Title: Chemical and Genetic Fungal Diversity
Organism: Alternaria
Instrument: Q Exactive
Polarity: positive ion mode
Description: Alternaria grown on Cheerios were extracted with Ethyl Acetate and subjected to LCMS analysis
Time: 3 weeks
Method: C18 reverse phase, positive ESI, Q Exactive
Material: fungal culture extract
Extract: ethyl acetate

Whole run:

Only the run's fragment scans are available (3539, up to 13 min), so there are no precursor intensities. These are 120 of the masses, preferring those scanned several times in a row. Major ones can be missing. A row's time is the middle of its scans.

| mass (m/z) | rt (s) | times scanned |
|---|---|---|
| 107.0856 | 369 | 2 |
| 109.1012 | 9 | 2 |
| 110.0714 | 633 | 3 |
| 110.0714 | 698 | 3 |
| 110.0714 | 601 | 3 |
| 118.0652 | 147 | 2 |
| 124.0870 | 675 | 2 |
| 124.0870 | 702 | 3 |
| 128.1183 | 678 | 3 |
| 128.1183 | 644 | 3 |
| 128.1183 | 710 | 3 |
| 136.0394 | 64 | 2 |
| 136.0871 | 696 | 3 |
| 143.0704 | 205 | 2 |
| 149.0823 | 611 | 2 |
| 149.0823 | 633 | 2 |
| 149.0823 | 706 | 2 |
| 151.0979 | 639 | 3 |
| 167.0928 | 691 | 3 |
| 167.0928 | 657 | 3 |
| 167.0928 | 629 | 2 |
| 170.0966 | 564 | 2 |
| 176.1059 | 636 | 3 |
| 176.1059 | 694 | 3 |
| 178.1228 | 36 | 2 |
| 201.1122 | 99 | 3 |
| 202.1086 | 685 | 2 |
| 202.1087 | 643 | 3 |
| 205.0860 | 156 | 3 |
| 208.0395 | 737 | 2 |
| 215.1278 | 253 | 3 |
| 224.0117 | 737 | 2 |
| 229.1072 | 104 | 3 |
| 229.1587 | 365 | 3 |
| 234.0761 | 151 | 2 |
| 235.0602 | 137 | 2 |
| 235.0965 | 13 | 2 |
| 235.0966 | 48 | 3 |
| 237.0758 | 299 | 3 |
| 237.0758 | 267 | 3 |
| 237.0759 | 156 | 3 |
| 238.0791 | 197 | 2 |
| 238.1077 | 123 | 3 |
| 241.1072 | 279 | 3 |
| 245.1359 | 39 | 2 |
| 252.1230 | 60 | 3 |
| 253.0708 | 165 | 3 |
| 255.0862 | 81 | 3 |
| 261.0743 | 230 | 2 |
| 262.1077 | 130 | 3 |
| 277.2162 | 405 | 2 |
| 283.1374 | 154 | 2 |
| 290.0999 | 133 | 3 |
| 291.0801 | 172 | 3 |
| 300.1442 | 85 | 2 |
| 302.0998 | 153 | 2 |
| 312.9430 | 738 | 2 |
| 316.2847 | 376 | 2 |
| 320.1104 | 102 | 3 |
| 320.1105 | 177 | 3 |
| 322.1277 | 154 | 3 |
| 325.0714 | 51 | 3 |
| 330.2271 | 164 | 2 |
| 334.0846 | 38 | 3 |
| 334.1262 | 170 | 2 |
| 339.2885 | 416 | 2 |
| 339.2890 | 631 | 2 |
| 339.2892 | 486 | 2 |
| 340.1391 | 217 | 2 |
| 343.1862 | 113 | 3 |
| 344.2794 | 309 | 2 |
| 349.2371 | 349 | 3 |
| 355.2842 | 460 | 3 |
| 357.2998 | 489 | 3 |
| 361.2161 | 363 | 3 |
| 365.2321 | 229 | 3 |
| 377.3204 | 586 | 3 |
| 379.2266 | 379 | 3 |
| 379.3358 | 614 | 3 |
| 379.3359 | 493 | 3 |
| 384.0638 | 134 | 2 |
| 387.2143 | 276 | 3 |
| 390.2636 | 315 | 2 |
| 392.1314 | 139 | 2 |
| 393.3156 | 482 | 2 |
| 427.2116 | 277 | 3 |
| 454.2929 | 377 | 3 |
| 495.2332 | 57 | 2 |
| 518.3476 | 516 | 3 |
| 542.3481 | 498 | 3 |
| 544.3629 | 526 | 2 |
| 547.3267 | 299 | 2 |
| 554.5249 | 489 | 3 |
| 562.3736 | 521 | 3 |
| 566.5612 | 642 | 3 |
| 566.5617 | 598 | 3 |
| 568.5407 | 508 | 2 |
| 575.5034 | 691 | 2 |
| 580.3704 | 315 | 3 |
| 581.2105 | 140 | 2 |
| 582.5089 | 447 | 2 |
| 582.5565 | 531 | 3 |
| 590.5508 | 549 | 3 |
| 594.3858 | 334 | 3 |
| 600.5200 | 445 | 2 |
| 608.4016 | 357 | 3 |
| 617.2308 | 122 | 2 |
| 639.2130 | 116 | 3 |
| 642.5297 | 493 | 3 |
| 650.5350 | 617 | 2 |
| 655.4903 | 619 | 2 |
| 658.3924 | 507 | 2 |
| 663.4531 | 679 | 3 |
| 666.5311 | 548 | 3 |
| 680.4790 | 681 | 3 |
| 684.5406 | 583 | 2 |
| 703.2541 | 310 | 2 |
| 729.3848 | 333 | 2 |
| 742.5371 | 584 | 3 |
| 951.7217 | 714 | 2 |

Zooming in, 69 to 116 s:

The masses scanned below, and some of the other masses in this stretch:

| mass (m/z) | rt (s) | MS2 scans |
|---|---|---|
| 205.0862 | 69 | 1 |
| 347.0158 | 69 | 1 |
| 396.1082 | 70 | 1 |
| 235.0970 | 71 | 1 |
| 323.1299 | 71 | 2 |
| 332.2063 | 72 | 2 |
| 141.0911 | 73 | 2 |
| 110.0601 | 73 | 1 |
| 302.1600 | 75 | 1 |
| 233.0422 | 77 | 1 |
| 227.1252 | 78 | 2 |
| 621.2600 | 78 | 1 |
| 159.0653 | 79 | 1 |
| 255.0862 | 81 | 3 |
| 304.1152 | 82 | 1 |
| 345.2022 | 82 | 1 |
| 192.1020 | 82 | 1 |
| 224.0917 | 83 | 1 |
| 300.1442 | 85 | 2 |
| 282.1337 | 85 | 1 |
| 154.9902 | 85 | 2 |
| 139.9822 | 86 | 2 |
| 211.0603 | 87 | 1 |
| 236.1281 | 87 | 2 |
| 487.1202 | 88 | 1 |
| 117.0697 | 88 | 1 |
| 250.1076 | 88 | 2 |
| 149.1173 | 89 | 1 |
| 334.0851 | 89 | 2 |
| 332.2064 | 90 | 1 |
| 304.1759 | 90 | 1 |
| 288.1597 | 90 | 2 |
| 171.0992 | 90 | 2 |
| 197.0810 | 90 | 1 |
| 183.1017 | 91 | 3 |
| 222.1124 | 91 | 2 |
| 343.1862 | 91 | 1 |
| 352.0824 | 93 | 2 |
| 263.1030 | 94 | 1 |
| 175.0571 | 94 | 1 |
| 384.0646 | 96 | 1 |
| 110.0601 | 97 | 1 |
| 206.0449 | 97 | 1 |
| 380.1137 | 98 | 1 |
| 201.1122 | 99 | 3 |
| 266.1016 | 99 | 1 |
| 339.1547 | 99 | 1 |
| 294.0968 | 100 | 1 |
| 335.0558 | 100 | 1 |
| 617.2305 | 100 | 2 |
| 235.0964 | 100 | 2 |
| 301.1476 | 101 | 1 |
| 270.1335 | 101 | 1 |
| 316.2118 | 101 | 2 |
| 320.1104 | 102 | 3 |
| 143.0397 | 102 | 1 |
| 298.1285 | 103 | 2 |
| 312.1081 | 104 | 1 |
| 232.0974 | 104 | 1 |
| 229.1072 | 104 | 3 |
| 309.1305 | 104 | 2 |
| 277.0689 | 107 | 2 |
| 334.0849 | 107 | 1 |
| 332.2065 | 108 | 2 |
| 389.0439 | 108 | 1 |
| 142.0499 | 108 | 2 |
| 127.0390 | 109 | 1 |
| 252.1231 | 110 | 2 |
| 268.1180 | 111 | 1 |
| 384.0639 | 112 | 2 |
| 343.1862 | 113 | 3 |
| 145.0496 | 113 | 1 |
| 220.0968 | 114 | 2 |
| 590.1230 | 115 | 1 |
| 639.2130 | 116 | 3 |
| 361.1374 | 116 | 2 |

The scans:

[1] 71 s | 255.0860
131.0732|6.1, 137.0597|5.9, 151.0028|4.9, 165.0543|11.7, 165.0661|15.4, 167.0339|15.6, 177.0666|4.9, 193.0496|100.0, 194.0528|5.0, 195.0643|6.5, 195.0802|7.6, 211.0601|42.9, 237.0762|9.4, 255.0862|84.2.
Ion C12H15O6+, likely [M+H]+ of C12H14O6; structure open. (p = 0.82).
Fragment ions:
  137.0597: C8H9O2+
  165.0543: C9H9O3+ (loss of C3H6O3)
  167.0339: C8H7O4+ (loss of C4H8O2)
  193.0496: C10H9O4+ (loss of C2H6O2)
  195.0643: C10H11O4+ (loss of C2H4O2)
  211.0601: C10H11O5+ (loss of C2H4O)
  237.0762: C12H13O5+ (loss of H2O)
  255.0862: C12H15O6+ precursor

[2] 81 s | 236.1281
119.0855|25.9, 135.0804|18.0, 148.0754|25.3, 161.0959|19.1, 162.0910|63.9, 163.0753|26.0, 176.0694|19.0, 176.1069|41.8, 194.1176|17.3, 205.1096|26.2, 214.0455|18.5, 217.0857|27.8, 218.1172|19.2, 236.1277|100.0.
The ion is C13H18NO3+. (p = 0.98).
Fragment ions:
  119.0855: C9H11+
  135.0804: C9H11O+
  148.0754: C9H10NO+ (loss of C4H8O2)
  161.0959: C11H13O+ (loss of C2H5NO2)
  162.0910: C10H12NO+ (loss of C3H6O2)
  163.0753: C10H11O2+ (loss of C3H7NO)
  176.1069: C11H14NO+ (loss of C2H4O2)
  194.1176: C11H16NO2+ (loss of C2H2O)
  205.1096: C12H15NO2+•
  218.1172: C13H16NO2+ (loss of H2O)
  236.1277: C13H18NO3+ precursor

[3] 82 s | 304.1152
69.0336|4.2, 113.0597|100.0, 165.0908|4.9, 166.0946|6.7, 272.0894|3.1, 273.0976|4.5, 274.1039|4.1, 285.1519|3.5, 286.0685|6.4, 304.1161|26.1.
Ion C14H19NNaO5+, likely [M+Na]+ of C14H19NO5; structure open. (p = 0.91).
Fragment ions:
  69.0336: C4H5O+
  113.0597: C6H9O2+
  165.0908: C10H13O2+
  304.1161: C14H19NNaO5+ precursor

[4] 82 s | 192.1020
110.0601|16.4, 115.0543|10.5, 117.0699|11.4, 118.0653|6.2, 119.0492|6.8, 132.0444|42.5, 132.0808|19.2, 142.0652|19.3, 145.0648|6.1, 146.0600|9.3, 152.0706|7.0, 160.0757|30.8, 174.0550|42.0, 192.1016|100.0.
The ion is C11H14NO2+. (p = 0.98).
Fragment ions:
  110.0601: C6H8NO+ (loss of C5H6O)
  115.0543: C9H7+ (loss of C2H7NO2)
  117.0699: C9H9+ (loss of C2H5NO2)
  118.0653: C8H8N+ (loss of C3H6O2)
  119.0492: C8H7O+ (loss of C3H7NO)
  132.0444: C8H6NO+ (loss of C3H8O)
  132.0808: C9H10N+ (loss of C2H4O2)
  142.0652: C10H8N+
  145.0648: C10H9O+ (loss of CH5NO)
  146.0600: C9H8NO+ (loss of C2H6O)
  152.0706: C8H10NO2+ (loss of C3H4)
  160.0757: C10H10NO+ (loss of CH4O)
  192.1016: C11H14NO2+ precursor

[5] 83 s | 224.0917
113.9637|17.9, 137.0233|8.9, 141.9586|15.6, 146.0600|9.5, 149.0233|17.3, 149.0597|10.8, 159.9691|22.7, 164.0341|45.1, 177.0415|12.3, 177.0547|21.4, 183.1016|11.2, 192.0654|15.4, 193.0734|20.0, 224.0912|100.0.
The ion is C11H14NO4+. (p = 0.98).
Fragment ions:
  137.0233: C7H5O3+ (loss of C4H9NO)
  146.0600: C9H8NO+ (loss of C2H6O3)
  149.0233: C8H5O3+ (loss of C3H9NO)
  149.0597: C9H9O2+ (loss of C2H5NO2)
  164.0341: C8H6NO3+ (loss of C3H8O)
  177.0415: C9H7NO3+•
  177.0547: C10H9O3+ (loss of CH5NO)
  192.0654: C10H10NO3+ (loss of CH4O)
  193.0734: C10H11NO3+•
  224.0912: C11H14NO4+ precursor

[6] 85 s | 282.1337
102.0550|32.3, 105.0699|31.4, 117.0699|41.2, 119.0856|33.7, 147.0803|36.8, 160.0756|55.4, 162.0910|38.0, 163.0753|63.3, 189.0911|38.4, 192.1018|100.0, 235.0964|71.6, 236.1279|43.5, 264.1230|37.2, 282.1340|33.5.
Comes out with scan 3, and together they fit one molecule, C14H19NO5, as [M+Na]+ there and [M+H]+ here. The ion is then C14H20NO5+.
Fragment ions:
  102.0550: C4H8NO2+
  105.0699: C8H9+
  117.0699: C9H9+
  119.0856: C9H11+
  147.0803: C10H11O+
  160.0756: C10H10NO+
  162.0910: C10H12NO+
  163.0753: C10H11O2+
  189.0911: C12H13O2+ (loss of C2H7NO3)
  192.1018: C11H14NO2+ (loss of C3H6O3)
  235.0964: C13H15O4+ (loss of CH5NO)
  236.1279: C13H18NO3+ (loss of CH2O2)
  264.1230: C14H18NO4+ (loss of H2O)
  282.1340: C14H20NO5+ precursor

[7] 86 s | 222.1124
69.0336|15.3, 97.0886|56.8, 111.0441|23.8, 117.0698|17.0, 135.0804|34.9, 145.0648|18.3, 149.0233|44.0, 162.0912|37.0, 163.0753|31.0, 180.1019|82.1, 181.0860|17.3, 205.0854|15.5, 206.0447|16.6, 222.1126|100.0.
The ion is C12H16NO3+. (p = 1.00).
Fragment ions:
  69.0336: C4H5O+
  111.0441: C6H7O2+
  117.0698: C9H9+
  135.0804: C9H11O+ (loss of C3H5NO2)
  145.0648: C10H9O+ (loss of C2H7NO2)
  149.0233: C8H5O3+ (loss of C4H11N)
  162.0912: C10H12NO+ (loss of C2H4O2)
  163.0753: C10H11O2+ (loss of C2H5NO)
  180.1019: C10H14NO2+ (loss of C2H2O)
  181.0860: C10H13O3+ (loss of C2H3N)
  205.0854: C12H13O3+ (loss of NH3)
  222.1126: C12H16NO3+ precursor

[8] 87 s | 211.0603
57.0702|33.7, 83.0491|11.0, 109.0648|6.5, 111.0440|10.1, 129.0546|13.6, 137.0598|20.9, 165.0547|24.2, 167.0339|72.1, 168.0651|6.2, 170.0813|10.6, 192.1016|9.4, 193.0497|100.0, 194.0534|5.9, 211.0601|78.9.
The ion is C10H11O5+. (p = 1.00).
Fragment ions:
  83.0491: C5H7O+
  109.0648: C7H9O+
  111.0440: C6H7O2+
  129.0546: C6H9O3+ (loss of C4H2O2)
  137.0598: C8H9O2+ (loss of C2H2O3)
  165.0547: C9H9O3+ (loss of CH2O2)
  167.0339: C8H7O4+ (loss of C2H4O)
  193.0497: C10H9O4+ (loss of H2O)
  211.0601: C10H11O5+ precursor

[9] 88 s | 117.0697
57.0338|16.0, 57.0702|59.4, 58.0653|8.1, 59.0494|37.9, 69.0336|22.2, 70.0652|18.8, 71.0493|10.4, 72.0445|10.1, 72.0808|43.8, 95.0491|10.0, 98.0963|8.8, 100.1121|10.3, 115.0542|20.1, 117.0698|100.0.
Low-mass fragments fit 115.0542 C9H7+.

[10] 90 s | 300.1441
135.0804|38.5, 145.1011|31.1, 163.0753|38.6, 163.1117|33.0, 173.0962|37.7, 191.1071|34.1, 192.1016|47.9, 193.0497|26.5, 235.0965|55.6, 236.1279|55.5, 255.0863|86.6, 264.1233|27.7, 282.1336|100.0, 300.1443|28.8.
Ion C14H22NO6+, likely [M+H]+ of C14H21NO6; structure open. (p = 0.91).
Fragment ions:
  135.0804: C9H11O+
  145.1011: C11H13+
  163.0753: C10H11O2+
  163.1117: C11H15O+
  173.0962: C12H13O+
  191.1071: C12H15O2+
  192.1016: C11H14NO2+
  235.0965: C13H15O4+
  236.1279: C13H18NO3+ (loss of CH2O2 + H2O)
  255.0863: C12H15O6+ (loss of C2H7N)
  264.1233: C14H18NO4+ (loss of 2 H2O)
  282.1336: C14H20NO5+ (loss of H2O)
  300.1443: C14H22NO6+ precursor

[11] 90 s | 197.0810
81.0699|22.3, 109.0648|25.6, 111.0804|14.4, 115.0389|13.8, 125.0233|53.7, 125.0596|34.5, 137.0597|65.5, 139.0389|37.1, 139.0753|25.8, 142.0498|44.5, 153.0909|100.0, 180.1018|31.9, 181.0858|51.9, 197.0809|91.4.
The ion is C10H13O4+. (p = 0.99).
Fragment ions:
  81.0699: C6H9+
  109.0648: C7H9O+ (loss of C3H4O3)
  111.0804: C7H11O+ (loss of C3H2O3)
  115.0389: C5H7O3+ (loss of C5H6O)
  125.0233: C6H5O3+ (loss of C4H8O)
  125.0596: C7H9O2+ (loss of C3H4O2)
  137.0597: C8H9O2+ (loss of C2H4O2)
  139.0389: C7H7O3+ (loss of C3H6O)
  139.0753: C8H11O2+ (loss of C2H2O2)
  153.0909: C9H13O2+ (loss of CO2)
  197.0809: C10H13O4+ precursor

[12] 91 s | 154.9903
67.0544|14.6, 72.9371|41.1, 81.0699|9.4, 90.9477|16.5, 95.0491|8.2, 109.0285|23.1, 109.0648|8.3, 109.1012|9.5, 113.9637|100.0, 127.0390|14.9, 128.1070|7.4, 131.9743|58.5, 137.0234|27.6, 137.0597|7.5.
Probably not a sample metabolite as such: iron adduct ion, FeC4H7N2O+. (p = 0.93)

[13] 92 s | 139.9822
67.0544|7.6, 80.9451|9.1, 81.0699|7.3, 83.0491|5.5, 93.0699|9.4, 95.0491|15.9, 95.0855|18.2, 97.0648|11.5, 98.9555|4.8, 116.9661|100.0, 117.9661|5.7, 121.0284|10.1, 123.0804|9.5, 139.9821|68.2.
Not annotated.

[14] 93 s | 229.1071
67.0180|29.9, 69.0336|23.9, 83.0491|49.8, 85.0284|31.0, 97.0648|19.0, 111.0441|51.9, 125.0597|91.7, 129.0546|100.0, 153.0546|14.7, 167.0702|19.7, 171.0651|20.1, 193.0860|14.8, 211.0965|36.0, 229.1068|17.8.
The ion is C11H17O5+. (p = 0.97).
Fragment ions:
  67.0180: C4H3O+
  69.0336: C4H5O+
  83.0491: C5H7O+
  85.0284: C4H5O2+
  97.0648: C6H9O+
  111.0441: C6H7O2+
  125.0597: C7H9O2+
  129.0546: C6H9O3+
  153.0546: C8H9O3+ (loss of C3H8O2)
  167.0702: C9H11O3+ (loss of C2H6O2)
  171.0651: C8H11O4+ (loss of C3H6O)
  193.0860: C11H13O3+ (loss of 2 H2O)
  211.0965: C11H15O4+ (loss of H2O)
  229.1068: C11H17O5+ precursor

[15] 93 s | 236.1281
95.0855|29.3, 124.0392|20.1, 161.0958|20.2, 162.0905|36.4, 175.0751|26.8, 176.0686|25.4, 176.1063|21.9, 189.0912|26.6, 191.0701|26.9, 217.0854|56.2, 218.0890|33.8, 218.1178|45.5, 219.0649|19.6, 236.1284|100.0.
Tentative composition C13H18NO3+. (p = 0.83).
Fragment ions:
  95.0855: C7H11+
  124.0392: C6H6NO2+
  161.0958: C11H13O+ (loss of C2H5NO2)
  162.0905: C10H12NO+ (loss of C3H6O2)
  175.0751: C11H11O2+ (loss of C2H7NO)
  176.1063: C11H14NO+ (loss of C2H4O2)
  189.0912: C12H13O2+ (loss of CH5NO)
  191.0701: C11H11O3+ (loss of C2H7N)
  218.1178: C13H16NO2+ (loss of H2O)
  236.1284: C13H18NO3+ precursor

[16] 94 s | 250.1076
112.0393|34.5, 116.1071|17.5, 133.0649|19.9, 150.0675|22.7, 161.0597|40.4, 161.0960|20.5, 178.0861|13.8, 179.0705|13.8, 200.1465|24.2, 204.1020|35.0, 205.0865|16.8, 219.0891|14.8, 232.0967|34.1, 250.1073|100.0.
The ion is C13H16NO4+. (p = 0.97).
Fragment ions:
  112.0393: C5H6NO2+
  133.0649: C9H9O+
  150.0675: C9H10O2+•
  161.0597: C10H9O2+ (loss of C3H7NO2)
  161.0960: C11H13O+ (loss of C2H3NO3)
  178.0861: C10H12NO2+ (loss of C3H4O2)
  179.0705: C10H11O3+ (loss of C3H5NO)
  204.1020: C12H14NO2+ (loss of CH2O2)
  205.0865: C12H13O3+ (loss of CH3NO)
  219.0891: C12H13NO3+•
  232.0967: C13H14NO3+ (loss of H2O)
  250.1073: C13H16NO4+ precursor

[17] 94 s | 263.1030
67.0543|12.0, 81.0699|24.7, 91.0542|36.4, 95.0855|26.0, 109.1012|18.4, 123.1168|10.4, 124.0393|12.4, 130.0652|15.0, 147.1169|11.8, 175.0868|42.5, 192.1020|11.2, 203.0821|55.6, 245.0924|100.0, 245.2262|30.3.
Ion C13H15N2O4+, likely [M+H]+ of C13H14N2O4; structure open. (p = 0.96). Likely class: Carboxylic acids and derivatives.
Ranked candidates for C13H14N2O4 [M+H]+:
  O=C(O)CC1NC(=O)C(Cc2ccccc2)NC1=O 46%
  something else 54%
Fragment ions:
  67.0543: C5H7+
  81.0699: C6H9+
  91.0542: C7H7+
  95.0855: C7H11+
  124.0393: C6H6NO2+
  130.0652: C9H8N+
  147.1169: C11H15+
  175.0868: C10H11N2O+ (loss of C3H4O3)
  192.1020: C11H14NO2+ (loss of C2HNO2)
  203.0821: C11H11N2O2+ (loss of C2H4O2)
  245.0924: C13H13N2O3+ (loss of H2O)

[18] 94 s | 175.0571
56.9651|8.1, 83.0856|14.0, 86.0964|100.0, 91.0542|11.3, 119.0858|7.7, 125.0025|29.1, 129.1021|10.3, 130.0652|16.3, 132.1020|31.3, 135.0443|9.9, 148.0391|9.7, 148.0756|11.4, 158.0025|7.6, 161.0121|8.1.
Low-mass fragments fit 91.0542 C7H7+.

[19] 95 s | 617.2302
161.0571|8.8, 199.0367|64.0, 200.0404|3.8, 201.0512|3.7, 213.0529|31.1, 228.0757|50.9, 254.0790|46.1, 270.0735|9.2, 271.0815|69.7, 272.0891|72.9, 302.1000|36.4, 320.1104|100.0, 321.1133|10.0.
Tentative composition C28H38N2NaO12+. (p = 0.64).
Fragment ions:
  161.0571: C8H10NaO2+
  199.0367: C10H8NaO3+
  213.0529: C11H10NaO3+
  228.0757: C12H13NaO3+•
  254.0790: C13H13NNaO3+
  270.0735: C13H13NNaO4+
  271.0815: C12H15O7+
  272.0891: C13H15NNaO4+
  302.1000: C14H17NNaO5+
  320.1104: C14H19NNaO6+

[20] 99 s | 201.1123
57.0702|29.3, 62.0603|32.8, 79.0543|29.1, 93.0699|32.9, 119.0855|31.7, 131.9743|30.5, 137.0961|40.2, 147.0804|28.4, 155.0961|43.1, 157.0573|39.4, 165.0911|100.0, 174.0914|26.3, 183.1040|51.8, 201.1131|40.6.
The ion is C10H17O4+.

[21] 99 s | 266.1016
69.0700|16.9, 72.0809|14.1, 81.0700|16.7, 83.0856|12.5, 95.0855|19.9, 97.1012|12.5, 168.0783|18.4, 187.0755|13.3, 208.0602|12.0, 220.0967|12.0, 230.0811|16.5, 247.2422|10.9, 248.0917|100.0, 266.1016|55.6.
Tentative composition C13H16NO5+. (p = 0.63).
Fragment ions:
  69.0700: C5H9+
  72.0809: C4H10N+
  81.0700: C6H9+
  83.0856: C6H11+
  95.0855: C7H11+
  97.1012: C7H13+
  168.0783: C9H12O3+•
  187.0755: C12H11O2+ (loss of CH5NO3)
  208.0602: C10H10NO4+ (loss of C3H6O)
  220.0967: C12H14NO3+ (loss of CH2O2)
  230.0811: C13H12NO3+ (loss of 2 H2O)
  248.0917: C13H14NO4+ (loss of H2O)
  266.1016: C13H16NO5+ precursor

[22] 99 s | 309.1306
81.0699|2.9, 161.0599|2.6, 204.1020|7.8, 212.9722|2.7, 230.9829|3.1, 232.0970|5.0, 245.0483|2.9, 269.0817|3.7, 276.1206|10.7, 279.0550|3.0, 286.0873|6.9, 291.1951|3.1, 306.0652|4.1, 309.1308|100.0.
Tentative composition C14H22NaO6+. Another ion of the same compound would help confirm this.

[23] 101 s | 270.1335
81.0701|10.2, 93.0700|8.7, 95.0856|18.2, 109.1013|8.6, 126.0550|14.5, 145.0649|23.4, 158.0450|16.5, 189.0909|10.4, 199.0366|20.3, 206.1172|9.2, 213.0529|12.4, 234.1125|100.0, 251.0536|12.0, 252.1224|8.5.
Ion C13H20NO5+, likely [M+H]+ of C13H19NO5; structure open. (p = 0.88).
Fragment ions:
  81.0701: C6H9+
  93.0700: C7H9+
  95.0856: C7H11+
  109.1013: C8H13+
  126.0550: C6H8NO2+
  145.0649: C10H9O+
  158.0450: C6H8NO4+
  189.0909: C12H13O2+
  206.1172: C12H16NO2+ (loss of CH2O2 + H2O)
  234.1125: C13H16NO3+ (loss of 2 H2O)
  252.1224: C13H18NO4+ (loss of H2O)

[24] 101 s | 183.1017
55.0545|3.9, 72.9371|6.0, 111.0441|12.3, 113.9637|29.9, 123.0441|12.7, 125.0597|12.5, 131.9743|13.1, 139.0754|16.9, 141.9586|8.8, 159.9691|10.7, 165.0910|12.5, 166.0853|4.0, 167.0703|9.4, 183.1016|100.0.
Ion C10H15O3+, likely [M+H]+ of C10H14O3; structure open. (p = 0.80).
Ranked candidates for C10H14O3 [M+H]+:
  Ramulosin, CC1CC2CCCC(O)=C2C(=O)O1 10%
  something else 90%
Fragment ions:
  55.0545: C4H7+
  111.0441: C6H7O2+ (loss of C4H8O)
  123.0441: C7H7O2+ (loss of C3H8O)
  125.0597: C7H9O2+ (loss of C3H6O)
  139.0754: C8H11O2+ (loss of C2H4O)
  165.0910: C10H13O2+ (loss of H2O)
  167.0703: C9H11O3+ (loss of CH4)
  183.1016: C10H15O3+ precursor

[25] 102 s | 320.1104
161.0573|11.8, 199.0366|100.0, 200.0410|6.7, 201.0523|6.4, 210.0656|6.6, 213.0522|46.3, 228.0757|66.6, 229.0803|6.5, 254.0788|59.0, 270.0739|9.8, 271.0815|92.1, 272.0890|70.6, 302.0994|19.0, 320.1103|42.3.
Ion C14H19NNaO6+, likely [M+Na]+ of C14H19NO6; structure open. (p = 0.81).
Fragment ions:
  161.0573: C8H10NaO2+
  199.0366: C10H8NaO3+
  201.0523: C10H10NaO3+
  213.0522: C11H10NaO3+
  228.0757: C12H13NaO3+•
  272.0890: C13H15NNaO4+ (loss of CH4O2)
  302.0994: C14H17NNaO5+ (loss of H2O)
  320.1103: C14H19NNaO6+ precursor

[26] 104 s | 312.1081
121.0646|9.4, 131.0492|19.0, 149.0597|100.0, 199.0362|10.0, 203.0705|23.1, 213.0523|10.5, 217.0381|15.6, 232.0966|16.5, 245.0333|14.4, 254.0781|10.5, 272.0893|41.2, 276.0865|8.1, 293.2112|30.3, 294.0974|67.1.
Ion C14H18NO7+, likely [M+H]+ of C14H17NO7; structure open. (p = 0.81).
Fragment ions:
  121.0646: C8H9O+
  131.0492: C9H7O+
  149.0597: C9H9O2+
  203.0705: C12H11O3+
  232.0966: C13H14NO3+ (loss of CH4O4)
  254.0781: C12H14O6+•
  272.0893: C12H16O7+•
  276.0865: C14H14NO5+ (loss of 2 H2O)
  294.0974: C14H16NO6+ (loss of H2O)

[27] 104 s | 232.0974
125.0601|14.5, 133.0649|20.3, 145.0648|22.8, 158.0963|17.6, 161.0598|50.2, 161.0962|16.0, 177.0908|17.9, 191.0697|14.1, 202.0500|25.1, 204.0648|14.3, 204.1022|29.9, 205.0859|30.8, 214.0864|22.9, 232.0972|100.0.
Tentative composition C13H14NO3+. (p = 0.61).
Fragment ions:
  125.0601: C7H9O2+
  133.0649: C9H9O+ (loss of C4H5NO2)
  145.0648: C10H9O+ (loss of C3H5NO2)
  158.0963: C11H12N+ (loss of C2H2O3)
  161.0598: C10H9O2+ (loss of C3H5NO)
  161.0962: C11H13O+ (loss of C2HNO2)
  177.0908: C11H13O2+ (loss of C2HNO)
  191.0697: C11H11O3+ (loss of C2H3N)
  202.0500: C11H8NO3+ (loss of C2H6)
  204.0648: C11H10NO3+ (loss of C2H4)
  204.1022: C12H14NO2+ (loss of CO)
  205.0859: C12H13O3+ (loss of HCN)
  214.0864: C13H12NO2+ (loss of H2O)
  232.0972: C13H14NO3+ precursor

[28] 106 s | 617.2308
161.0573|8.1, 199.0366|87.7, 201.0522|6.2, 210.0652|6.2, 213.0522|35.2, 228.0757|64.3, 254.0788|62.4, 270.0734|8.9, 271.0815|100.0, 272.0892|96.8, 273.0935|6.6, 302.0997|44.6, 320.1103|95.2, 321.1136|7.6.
Comes out with scan 25, and together they fit one molecule, C14H19NO6, as [M+Na]+ there and [2M+Na]+ here. The ion is then C28H38N2NaO12+.
Fragment ions:
  161.0573: C8H10NaO2+
  199.0366: C10H8NaO3+
  201.0522: C10H10NaO3+
  213.0522: C11H10NaO3+
  228.0757: C12H13NaO3+•
  254.0788: C13H13NNaO3+
  270.0734: C13H13NNaO4+
  271.0815: C12H15O7+
  272.0892: C13H15NNaO4+
  302.0997: C14H17NNaO5+
  320.1103: C14H19NNaO6+

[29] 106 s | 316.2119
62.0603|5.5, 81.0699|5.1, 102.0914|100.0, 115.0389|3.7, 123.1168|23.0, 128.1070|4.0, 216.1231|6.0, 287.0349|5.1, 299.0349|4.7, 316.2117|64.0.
Ion C16H30NO5+, likely [M+H]+ of C16H29NO5; structure open. (p = 0.89).
Ranked candidates for C16H29NO5 [M+H]+:
  COC(=O)CCC(=O)OCCN1C(C)(C)CC(O)CC1(C)C 11%
  CC1(C)CC(OC(=O)CCCC(=O)O)CC(C)(C)N1CCO (in silico) 3%
  COC(=O)CCC(=O)OC1CC(C)(C)N(CCO)C(C)(C)C1 (in silico) 3%
  something else 83%
Fragment ions:
  62.0603: C2H8NO+
  81.0699: C6H9+
  102.0914: C5H12NO+
  123.1168: C9H15+
  128.1070: C7H14NO+
  216.1231: C10H18NO4+
  316.2117: C16H30NO5+ precursor

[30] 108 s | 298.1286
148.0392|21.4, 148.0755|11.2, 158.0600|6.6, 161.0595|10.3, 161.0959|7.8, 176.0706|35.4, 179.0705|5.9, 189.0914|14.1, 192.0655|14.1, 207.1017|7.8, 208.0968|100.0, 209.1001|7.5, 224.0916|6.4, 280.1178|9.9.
Tentatively Triticone E, CCC=C1C=CC(=O)C(O)C12C(=O)N(OC)C(C)(O)C2O (C14H19NO6, [M+H]+). (p = 0.53).
Ranked candidates for C14H19NO6 [M+H]+:
  Triticone E, CCC=C1C=CC(=O)C(O)C12C(=O)N(OC)C(C)(O)C2O 53%
  something else 47%
Fragment ions:
  148.0392: C8H6NO2+
  148.0755: C9H10NO+
  158.0600: C10H8NO+
  161.0595: C10H9O2+
  161.0959: C11H13O+
  176.0706: C10H10NO2+
  179.0705: C10H11O3+
  189.0914: C12H13O2+
  192.0655: C10H10NO3+
  207.1017: C12H15O3+ (loss of C2H5NO3)
  208.0968: C11H14NO3+ (loss of C3H6O3)
  224.0916: C11H14NO4+ (loss of C3H6O2)
  280.1178: C14H18NO5+ (loss of H2O)

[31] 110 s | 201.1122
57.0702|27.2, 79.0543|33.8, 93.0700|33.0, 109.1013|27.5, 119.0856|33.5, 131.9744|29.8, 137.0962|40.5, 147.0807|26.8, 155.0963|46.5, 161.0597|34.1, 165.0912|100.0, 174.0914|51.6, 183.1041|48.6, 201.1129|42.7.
The ion is C10H17O4+. (p = 0.98).
Ranked candidates for C10H16O4 [M+H]+:
  Isopatriscabrol, CC1C(=O)OCC2C1CC(O)C2(C)O 6%
  something else 94%
Fragment ions:
  57.0702: C4H9+
  79.0543: C6H7+
  93.0700: C7H9+
  109.1013: C8H13+ (loss of C2H4O4)
  119.0856: C9H11+
  137.0962: C9H13O+ (loss of CH2O2 + H2O)
  147.0807: C10H11O+ (loss of 3 H2O)
  165.0912: C10H13O2+ (loss of 2 H2O)
  201.1129: C10H17O4+ precursor

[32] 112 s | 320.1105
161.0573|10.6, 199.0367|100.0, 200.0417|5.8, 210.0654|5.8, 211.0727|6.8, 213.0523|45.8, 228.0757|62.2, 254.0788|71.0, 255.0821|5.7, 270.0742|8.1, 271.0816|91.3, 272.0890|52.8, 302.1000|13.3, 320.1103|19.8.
Ion C14H19NNaO6+, likely [M+Na]+ of C14H19NO6; structure open. (p = 0.81).
Fragment ions:
  161.0573: C8H10NaO2+
  199.0367: C10H8NaO3+
  211.0727: C12H12NaO2+
  213.0523: C11H10NaO3+
  228.0757: C12H13NaO3+•
  272.0890: C13H15NNaO4+ (loss of CH4O2)
  302.1000: C14H17NNaO5+ (loss of H2O)
  320.1103: C14H19NNaO6+ precursor

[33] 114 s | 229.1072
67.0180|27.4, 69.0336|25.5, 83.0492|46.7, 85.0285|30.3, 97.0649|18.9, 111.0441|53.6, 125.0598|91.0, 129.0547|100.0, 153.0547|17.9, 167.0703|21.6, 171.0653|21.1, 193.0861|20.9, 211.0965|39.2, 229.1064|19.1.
The ion is C11H17O5+. (p = 0.97).
Fragment ions:
  67.0180: C4H3O+
  69.0336: C4H5O+
  83.0492: C5H7O+
  85.0285: C4H5O2+
  97.0649: C6H9O+
  111.0441: C6H7O2+
  125.0598: C7H9O2+
  129.0547: C6H9O3+
  153.0547: C8H9O3+ (loss of C3H8O2)
  167.0703: C9H11O3+ (loss of C2H6O2)
  171.0653: C8H11O4+ (loss of C3H6O)
  193.0861: C11H13O3+ (loss of 2 H2O)
  211.0965: C11H15O4+ (loss of H2O)
  229.1064: C11H17O5+ precursor

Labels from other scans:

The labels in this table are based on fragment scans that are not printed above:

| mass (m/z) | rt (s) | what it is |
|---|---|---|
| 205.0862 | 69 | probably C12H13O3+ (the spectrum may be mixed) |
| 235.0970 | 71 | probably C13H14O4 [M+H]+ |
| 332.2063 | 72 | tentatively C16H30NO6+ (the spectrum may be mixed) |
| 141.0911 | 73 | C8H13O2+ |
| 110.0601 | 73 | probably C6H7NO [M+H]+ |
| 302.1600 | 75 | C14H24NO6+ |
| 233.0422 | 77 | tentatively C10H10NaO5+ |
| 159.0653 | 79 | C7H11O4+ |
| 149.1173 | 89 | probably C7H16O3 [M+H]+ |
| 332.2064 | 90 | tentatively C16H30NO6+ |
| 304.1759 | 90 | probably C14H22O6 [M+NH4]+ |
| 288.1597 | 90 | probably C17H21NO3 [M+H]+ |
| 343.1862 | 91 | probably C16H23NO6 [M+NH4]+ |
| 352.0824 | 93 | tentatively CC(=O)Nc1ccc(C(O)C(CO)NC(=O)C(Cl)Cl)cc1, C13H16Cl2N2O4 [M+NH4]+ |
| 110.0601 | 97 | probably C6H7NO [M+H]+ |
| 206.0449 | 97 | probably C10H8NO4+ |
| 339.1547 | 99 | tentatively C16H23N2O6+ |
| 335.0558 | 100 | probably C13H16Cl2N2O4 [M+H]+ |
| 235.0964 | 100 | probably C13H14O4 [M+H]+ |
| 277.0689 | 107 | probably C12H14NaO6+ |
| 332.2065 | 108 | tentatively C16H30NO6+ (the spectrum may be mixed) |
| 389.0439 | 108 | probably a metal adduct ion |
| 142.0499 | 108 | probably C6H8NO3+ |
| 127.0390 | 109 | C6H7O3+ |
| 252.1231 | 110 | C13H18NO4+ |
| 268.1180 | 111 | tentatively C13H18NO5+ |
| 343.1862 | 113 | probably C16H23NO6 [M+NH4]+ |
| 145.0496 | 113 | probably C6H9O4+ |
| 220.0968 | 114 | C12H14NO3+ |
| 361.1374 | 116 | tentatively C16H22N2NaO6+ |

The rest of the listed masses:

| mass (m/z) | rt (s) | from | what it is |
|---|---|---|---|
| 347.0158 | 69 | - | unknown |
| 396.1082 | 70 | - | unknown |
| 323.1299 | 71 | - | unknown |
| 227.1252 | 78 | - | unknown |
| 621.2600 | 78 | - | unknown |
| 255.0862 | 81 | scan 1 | probably C12H14O6 [M+H]+ |
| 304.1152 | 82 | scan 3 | probably C14H19NO5 [M+Na]+ |
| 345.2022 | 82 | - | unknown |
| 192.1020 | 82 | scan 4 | C11H14NO2+ |
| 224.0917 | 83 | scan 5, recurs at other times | C11H14NO4+ (perhaps background, or a peak's tail) |
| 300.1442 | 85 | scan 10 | probably C14H21NO6 [M+H]+ |
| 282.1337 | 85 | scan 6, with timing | probably [M+H-H2O]+ of the molecule that gives 300.1442 (C14H21NO6) |
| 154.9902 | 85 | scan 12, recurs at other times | probably an iron adduct ion (perhaps background, or a peak's tail) |
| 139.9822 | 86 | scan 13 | unknown |
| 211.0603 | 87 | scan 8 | C10H11O5+ |
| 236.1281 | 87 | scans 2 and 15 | C13H18NO3+ |
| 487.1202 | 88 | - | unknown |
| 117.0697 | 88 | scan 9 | unknown |
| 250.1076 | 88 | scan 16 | C13H16NO4+ |
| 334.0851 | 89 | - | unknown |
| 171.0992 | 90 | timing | probably [M+Na]+ of the molecule that gives 149.1173 (C7H16O3) |
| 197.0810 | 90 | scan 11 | C10H13O4+ |
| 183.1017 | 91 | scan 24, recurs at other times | probably C10H14O3 [M+H]+ (perhaps background, or a peak's tail) |
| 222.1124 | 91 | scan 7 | C12H16NO3+ |
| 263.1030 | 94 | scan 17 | probably C13H14N2O4 [M+H]+ |
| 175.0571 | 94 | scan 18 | unknown |
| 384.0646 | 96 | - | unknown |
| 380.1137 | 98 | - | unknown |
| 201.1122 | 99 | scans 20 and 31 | probably C10H17O4+ |
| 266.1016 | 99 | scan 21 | tentatively C13H16NO5+ |
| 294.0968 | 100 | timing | probably [M+H-H2O]+ of the molecule that gives 312.1081 (C14H17NO7) |
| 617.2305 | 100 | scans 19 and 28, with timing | probably [2M+Na]+ of the molecule that gives 320.1104 (C14H19NO6) |
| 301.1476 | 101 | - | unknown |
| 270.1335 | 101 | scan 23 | probably C13H19NO5 [M+H]+ |
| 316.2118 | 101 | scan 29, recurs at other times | probably C16H29NO5 [M+H]+ (perhaps background, or a peak's tail) |
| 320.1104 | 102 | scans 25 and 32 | probably C14H19NO6 [M+Na]+ |
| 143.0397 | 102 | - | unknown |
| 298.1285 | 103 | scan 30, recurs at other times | tentatively Triticone E, C14H19NO6 [M+H]+ (perhaps background, or a peak's tail) |
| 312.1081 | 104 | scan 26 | probably C14H17NO7 [M+H]+ |
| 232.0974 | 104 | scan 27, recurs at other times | tentatively C13H14NO3+ (perhaps background, or a peak's tail) |
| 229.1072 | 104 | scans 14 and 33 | C11H17O5+ |
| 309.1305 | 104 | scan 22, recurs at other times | tentatively C14H22NaO6+ (perhaps background, or a peak's tail) |
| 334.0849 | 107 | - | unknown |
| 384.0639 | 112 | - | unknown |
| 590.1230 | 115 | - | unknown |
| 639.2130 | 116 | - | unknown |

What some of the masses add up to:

- At 85 s, 2 masses probably come from one molecule, C14H21NO6: 300.1442 [M+H]+ and 282.1337 [M+H-H2O]+.
- At 89 s, 2 masses probably come from one molecule, C7H16O3: 149.1173 [M+H]+ and 171.0992 [M+Na]+.
- At 102 s, 2 masses probably come from one molecule, C14H19NO6: 320.1104 [M+Na]+ and 617.2305 [2M+Na]+.
- At 104 s, 2 masses probably come from one molecule, C14H17NO7: 312.1081 [M+H]+ and 294.0968 [M+H-H2O]+.